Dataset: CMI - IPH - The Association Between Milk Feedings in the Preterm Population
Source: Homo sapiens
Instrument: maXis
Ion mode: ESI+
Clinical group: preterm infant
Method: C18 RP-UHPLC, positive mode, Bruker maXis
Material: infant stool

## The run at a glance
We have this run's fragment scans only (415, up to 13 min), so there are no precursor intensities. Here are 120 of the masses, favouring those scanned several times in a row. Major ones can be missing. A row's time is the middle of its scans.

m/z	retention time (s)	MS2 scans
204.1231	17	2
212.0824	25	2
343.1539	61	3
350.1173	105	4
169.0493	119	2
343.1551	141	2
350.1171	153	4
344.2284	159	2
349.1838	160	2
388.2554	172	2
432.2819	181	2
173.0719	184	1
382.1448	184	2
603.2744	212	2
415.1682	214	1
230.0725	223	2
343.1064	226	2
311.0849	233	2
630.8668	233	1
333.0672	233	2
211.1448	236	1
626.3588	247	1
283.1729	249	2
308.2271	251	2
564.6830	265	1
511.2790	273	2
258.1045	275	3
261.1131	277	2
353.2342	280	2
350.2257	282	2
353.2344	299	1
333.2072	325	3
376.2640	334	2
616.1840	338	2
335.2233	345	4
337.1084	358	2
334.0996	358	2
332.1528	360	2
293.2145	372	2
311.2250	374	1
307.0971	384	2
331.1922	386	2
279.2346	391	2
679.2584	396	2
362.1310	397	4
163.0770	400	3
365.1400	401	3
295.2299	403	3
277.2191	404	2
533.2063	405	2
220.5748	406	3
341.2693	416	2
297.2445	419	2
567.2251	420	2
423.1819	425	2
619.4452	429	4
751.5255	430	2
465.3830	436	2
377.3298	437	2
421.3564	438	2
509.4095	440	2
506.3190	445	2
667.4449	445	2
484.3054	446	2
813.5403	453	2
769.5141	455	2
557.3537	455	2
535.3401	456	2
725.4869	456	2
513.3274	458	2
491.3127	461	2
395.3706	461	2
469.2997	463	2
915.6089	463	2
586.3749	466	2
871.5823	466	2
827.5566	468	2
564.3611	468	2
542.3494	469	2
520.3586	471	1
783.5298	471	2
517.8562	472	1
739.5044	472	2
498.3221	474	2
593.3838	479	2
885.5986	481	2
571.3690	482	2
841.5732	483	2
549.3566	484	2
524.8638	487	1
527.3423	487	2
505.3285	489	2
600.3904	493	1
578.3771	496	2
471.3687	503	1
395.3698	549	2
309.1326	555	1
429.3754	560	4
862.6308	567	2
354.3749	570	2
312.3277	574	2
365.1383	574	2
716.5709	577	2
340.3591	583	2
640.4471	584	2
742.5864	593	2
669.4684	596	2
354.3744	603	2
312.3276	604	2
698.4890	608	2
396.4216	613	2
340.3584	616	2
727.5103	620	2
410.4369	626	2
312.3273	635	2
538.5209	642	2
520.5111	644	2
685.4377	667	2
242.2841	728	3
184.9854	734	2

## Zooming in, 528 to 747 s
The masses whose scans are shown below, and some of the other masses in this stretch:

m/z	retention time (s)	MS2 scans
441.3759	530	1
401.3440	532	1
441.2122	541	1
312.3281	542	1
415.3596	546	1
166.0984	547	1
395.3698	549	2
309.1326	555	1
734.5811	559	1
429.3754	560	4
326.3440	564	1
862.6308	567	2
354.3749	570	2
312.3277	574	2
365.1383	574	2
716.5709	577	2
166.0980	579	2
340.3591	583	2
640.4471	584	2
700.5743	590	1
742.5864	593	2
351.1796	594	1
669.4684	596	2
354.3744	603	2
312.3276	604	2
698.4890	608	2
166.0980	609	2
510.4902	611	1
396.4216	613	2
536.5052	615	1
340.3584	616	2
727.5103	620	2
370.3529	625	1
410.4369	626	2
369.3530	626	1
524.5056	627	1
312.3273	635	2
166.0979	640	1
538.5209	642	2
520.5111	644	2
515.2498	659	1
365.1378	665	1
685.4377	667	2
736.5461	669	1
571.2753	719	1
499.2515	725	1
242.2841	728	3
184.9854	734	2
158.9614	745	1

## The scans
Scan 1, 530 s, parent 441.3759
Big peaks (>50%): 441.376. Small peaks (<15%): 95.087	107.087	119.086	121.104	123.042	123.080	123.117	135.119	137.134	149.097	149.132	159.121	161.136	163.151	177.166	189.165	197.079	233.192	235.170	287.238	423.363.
[M+H]+ of C30H48O2; probably 11-oxo-alpha-amyrin, CC1CCC2(C)CCC3(C)C(=CC(=O)C4C5(C)CCC(O)C(C)(C)C5CCC43C)C2C1C or a near isomer. Class: Prenol lipids. A better scan would help confirm this.
Ranked candidates for C30H48O2 [M+H]+: 0.28 11-oxo-alpha-amyrin, CC1CCC2(C)CCC3(C)C(=CC(=O)C4C5(C)CCC(O)C(C)(C)C5CCC43C)C2C1C; 0.11 11-oxo-beta-amyrin, CC1(C)CCC2(C)CCC3(C)C(=CC(=O)C4C5(C)CCC(O)C(C)(C)C5CCC43C)C2C1; 0.61 not listed

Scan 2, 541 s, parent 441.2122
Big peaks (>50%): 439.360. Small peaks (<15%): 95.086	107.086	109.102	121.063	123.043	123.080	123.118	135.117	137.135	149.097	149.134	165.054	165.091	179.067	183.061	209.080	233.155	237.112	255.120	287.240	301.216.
Tentative composition C20H34NaO9+. This spectrum alone may not be enough to confirm it. Much of the strong signal is not assigned to this ion.

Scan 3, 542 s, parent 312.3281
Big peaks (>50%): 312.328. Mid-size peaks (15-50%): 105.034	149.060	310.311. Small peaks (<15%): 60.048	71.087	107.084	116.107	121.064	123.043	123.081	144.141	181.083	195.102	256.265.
Tentative composition C20H42NO+.

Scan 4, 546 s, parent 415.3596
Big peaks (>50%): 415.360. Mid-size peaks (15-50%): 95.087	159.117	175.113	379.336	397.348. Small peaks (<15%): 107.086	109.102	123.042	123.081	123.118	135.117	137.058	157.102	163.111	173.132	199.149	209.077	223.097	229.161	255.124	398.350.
Tentative composition C28H47O2+.
Ranked candidates for C28H46O2 [M+H]+: 0.07 Ergosta-5,24(28)-diene-3,7-diol, C=C(CCC(C)C1CCC2C3C(O)C=C4CC(O)CCC4(C)C3CCC12C)C(C)C; 0.04 24-methylene-cholest-5-en-3beta,19-diol, C=C(CCC(C)C1CCC2C3CC=C4CC(O)CCC4(CO)C3CCC12C)C(C)C; 0.04 CC(C)=C(C)CCC(C)C1C(O)CC2C3CC=C4CC(O)CCC4(C)C3CCC21C; 0.85 not listed

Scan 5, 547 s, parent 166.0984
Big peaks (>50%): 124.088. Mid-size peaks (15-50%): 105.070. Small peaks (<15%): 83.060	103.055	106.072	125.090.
Tentative composition C8H12N3O+.

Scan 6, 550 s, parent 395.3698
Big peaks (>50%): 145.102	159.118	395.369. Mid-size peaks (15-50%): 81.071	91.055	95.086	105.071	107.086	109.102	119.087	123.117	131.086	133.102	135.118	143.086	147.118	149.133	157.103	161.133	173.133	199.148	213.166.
Ion C29H47+, likely [M+H-2H2O]+ of C29H50O2; structure open.

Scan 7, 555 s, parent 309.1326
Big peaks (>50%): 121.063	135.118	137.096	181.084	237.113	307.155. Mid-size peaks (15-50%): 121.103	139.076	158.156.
Tentative composition C14H22NaO6+. A better scan would help confirm this.

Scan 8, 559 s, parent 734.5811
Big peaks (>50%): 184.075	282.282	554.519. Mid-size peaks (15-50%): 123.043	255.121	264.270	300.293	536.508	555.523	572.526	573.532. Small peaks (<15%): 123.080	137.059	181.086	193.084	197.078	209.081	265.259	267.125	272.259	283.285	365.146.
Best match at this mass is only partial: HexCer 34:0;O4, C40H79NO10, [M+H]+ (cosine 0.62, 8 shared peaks). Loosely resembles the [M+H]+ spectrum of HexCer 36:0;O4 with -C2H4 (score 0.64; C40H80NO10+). Mass differences fit C6H10O5 to 572.526, C6H12O6 to 554.519.

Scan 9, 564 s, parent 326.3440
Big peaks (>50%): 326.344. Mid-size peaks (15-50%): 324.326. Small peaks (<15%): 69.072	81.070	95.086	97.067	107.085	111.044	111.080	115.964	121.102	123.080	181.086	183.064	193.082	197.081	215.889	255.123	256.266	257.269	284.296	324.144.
Ion formula C21H44NO+; adduct and structure open. A better scan would help confirm this.

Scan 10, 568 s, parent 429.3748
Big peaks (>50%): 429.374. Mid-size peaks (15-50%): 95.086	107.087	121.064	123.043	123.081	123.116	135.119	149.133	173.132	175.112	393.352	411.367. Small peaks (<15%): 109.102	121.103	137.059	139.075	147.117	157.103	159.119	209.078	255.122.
Ion formula C29H49O2+; adduct and structure open. Class: Steroids and steroid derivatives.
Ranked candidates for C29H48O2 [M+H]+: 0.10 CCC(CCC(C)C1CCC2C3CCC4=CC(=O)C(O)CC4(C)C3CCC12C)C(C)C; 0.06 1alpha-Hydroxyvitamin D5, C=C1C(=CC=C2CCCC3(C)C2CCC3C(C)CCC(CC)C(C)C)CC(O)CC1O; 0.05 CCC(CCC(C)C1CCC2C3C(=O)C=C4CC(O)CCC4(C)C3CCC12C)C(C)C; 0.04 Stigmastane-3,6-dione, CCC(CCC(C)C1CCC2C3CC(=O)C4CC(=O)CCC4(C)C3CCC12C)C(C)C; 0.03 CCC(CCC(C)C1CCC2C3CCC4=CC(=O)CC(O)C4(C)C3CCC12C)C(C)C; 0.72 not listed

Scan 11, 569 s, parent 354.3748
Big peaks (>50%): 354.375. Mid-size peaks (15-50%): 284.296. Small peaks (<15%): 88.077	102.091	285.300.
Ion C23H48NO+, likely [M+H]+ of C23H47NO; structure open. Class: Fatty Acyls.

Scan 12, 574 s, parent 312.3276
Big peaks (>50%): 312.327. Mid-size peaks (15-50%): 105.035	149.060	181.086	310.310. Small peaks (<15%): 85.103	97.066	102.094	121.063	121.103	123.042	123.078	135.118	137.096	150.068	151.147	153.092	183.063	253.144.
Tentative composition C20H42NO+.

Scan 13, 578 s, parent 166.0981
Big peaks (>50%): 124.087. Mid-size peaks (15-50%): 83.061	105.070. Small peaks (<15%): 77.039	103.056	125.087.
Tentative composition C8H12N3O+.

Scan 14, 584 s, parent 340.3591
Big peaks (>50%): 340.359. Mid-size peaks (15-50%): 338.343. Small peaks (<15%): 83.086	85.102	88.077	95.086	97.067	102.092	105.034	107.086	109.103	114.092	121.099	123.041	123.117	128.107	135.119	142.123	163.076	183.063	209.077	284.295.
Ion formula C22H46NO+; adduct and structure open. A better scan would help confirm this.

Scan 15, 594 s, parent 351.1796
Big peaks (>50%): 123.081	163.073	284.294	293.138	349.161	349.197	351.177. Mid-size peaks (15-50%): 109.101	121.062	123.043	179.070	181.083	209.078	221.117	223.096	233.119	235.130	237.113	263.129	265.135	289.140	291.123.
Tentative composition C19H27O6+. A better scan would help confirm this.

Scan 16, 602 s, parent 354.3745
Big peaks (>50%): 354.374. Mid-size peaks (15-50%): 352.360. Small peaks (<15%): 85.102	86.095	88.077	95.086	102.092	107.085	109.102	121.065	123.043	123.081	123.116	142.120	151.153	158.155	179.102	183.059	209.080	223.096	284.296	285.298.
Tentative composition C23H48NO+.

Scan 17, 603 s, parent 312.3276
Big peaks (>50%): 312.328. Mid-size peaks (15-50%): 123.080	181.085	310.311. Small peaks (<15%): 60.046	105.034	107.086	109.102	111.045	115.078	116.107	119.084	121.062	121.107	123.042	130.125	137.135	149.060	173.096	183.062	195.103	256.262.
Ion C20H42NO+, likely [M+H]+ of C20H41NO; structure open.

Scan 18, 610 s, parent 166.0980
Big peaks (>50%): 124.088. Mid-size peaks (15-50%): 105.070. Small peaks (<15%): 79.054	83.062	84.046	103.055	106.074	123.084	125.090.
Tentative composition C8H12N3O+.

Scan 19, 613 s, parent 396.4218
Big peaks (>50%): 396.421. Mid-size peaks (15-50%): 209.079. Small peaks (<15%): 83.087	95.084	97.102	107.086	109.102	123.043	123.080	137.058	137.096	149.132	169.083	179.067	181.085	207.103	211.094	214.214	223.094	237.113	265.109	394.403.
Fragments with one fitting formula: 97.102 C7H13+, 83.087 C6H11+.

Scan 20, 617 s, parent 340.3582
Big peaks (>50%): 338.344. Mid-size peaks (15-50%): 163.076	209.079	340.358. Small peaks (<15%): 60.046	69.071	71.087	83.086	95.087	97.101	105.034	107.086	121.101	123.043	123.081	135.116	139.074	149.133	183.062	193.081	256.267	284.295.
Ion formula C22H46NO+; adduct and structure open. A better scan would help confirm this.

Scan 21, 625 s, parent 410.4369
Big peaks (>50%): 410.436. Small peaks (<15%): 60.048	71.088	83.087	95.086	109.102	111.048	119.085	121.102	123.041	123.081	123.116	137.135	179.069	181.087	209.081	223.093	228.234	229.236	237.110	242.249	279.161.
Fragments with one fitting formula: 109.102 C8H13+, 83.087 C6H11+, 71.088 C5H11+.

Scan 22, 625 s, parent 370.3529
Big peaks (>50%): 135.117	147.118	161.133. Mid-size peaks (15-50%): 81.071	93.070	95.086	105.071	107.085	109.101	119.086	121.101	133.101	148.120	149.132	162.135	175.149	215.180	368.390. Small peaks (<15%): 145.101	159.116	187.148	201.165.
Fragments with one fitting formula: 81.071 C6H9+.

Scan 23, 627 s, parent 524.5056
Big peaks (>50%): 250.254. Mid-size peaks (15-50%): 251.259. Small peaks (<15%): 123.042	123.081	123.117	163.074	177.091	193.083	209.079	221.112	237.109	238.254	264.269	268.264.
Ion C33H66NO3+, likely [M+H]+ of C33H65NO3; structure open. Class: Sphingolipids. A better scan would help confirm this.

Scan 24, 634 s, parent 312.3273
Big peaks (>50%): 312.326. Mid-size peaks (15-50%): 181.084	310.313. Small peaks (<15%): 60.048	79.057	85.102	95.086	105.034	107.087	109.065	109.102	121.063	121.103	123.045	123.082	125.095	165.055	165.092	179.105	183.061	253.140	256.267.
Tentative composition C20H42NO+. A better scan would help confirm this.

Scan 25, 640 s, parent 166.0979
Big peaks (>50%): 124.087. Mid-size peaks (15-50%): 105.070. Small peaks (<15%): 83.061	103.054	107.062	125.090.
Tentative composition C8H12N3O+.

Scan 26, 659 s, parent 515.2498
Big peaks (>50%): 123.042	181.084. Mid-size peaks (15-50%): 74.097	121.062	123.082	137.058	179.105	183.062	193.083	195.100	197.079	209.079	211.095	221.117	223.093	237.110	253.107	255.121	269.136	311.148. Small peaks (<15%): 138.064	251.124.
Fragments with one fitting formula: 74.097 C4H12N+.

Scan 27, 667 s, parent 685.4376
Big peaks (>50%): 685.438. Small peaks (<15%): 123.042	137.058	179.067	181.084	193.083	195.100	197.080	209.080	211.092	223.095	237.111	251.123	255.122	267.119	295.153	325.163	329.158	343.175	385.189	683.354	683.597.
Ion formula C42H63NaO4P+; adduct and structure open. Another ion of the same compound would help confirm this.

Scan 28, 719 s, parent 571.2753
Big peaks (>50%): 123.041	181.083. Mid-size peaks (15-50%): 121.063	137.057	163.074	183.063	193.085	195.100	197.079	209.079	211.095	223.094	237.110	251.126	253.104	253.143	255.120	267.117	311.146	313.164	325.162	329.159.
Tentative formulas, best first: C26H44NaO12+, score 0.11.

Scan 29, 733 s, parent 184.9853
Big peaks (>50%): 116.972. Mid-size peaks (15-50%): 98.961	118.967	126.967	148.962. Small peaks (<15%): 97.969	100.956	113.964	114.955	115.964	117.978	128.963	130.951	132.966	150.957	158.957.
Likely inorganic or metal-containing ion.

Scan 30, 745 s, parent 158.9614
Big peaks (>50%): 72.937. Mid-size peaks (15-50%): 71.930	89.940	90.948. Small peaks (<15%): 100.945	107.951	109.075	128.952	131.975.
Likely salt cluster ion.

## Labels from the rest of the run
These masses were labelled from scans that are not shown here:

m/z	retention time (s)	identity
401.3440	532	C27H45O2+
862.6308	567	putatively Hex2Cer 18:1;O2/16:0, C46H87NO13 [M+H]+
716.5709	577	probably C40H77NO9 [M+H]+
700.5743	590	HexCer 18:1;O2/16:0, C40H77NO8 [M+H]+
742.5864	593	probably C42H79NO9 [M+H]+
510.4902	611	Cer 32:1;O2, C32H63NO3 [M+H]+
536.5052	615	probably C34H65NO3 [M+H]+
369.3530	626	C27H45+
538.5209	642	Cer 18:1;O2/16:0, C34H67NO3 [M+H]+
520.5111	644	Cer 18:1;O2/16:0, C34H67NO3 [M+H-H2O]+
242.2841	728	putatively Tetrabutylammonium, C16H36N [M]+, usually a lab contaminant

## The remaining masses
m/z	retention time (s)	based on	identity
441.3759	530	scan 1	likely 11-oxo-alpha-amyrin or an isomer, C30H48O2 [M+H]+
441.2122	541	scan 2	tentatively C20H34NaO9+ (the spectrum may be mixed)
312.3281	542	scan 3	tentatively C20H42NO+
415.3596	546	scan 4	tentatively C28H47O2+
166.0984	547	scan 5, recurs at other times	tentatively C8H12N3O+ (perhaps background, or a peak's tail)
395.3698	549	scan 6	probably C29H50O2 [M+H-2H2O]+
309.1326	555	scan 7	tentatively C14H22NaO6+
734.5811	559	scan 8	no label
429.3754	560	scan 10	C29H49O2+
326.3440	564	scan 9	probably C21H44NO+
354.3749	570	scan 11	probably C23H47NO [M+H]+
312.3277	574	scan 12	tentatively C20H42NO+
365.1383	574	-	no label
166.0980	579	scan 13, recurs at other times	tentatively C8H12N3O+ (perhaps background, or a peak's tail)
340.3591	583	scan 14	probably C22H46NO+
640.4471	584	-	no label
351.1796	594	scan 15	tentatively C19H27O6+
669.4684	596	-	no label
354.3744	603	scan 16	tentatively C23H48NO+
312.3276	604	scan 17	probably C20H41NO [M+H]+
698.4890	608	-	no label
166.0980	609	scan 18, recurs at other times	tentatively C8H12N3O+ (perhaps background, or a peak's tail)
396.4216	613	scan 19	no label
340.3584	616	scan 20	probably C22H46NO+
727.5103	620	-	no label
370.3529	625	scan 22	no label
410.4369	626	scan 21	no label
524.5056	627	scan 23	probably C33H65NO3 [M+H]+
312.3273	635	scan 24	tentatively C20H42NO+
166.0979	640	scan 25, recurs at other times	tentatively C8H12N3O+ (perhaps background, or a peak's tail)
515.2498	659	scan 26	no label
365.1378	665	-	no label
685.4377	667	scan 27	probably C42H63NaO4P+
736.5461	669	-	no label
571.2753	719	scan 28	no label
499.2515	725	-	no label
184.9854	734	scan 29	probably an inorganic or metal-containing ion
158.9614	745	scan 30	probably a salt cluster ion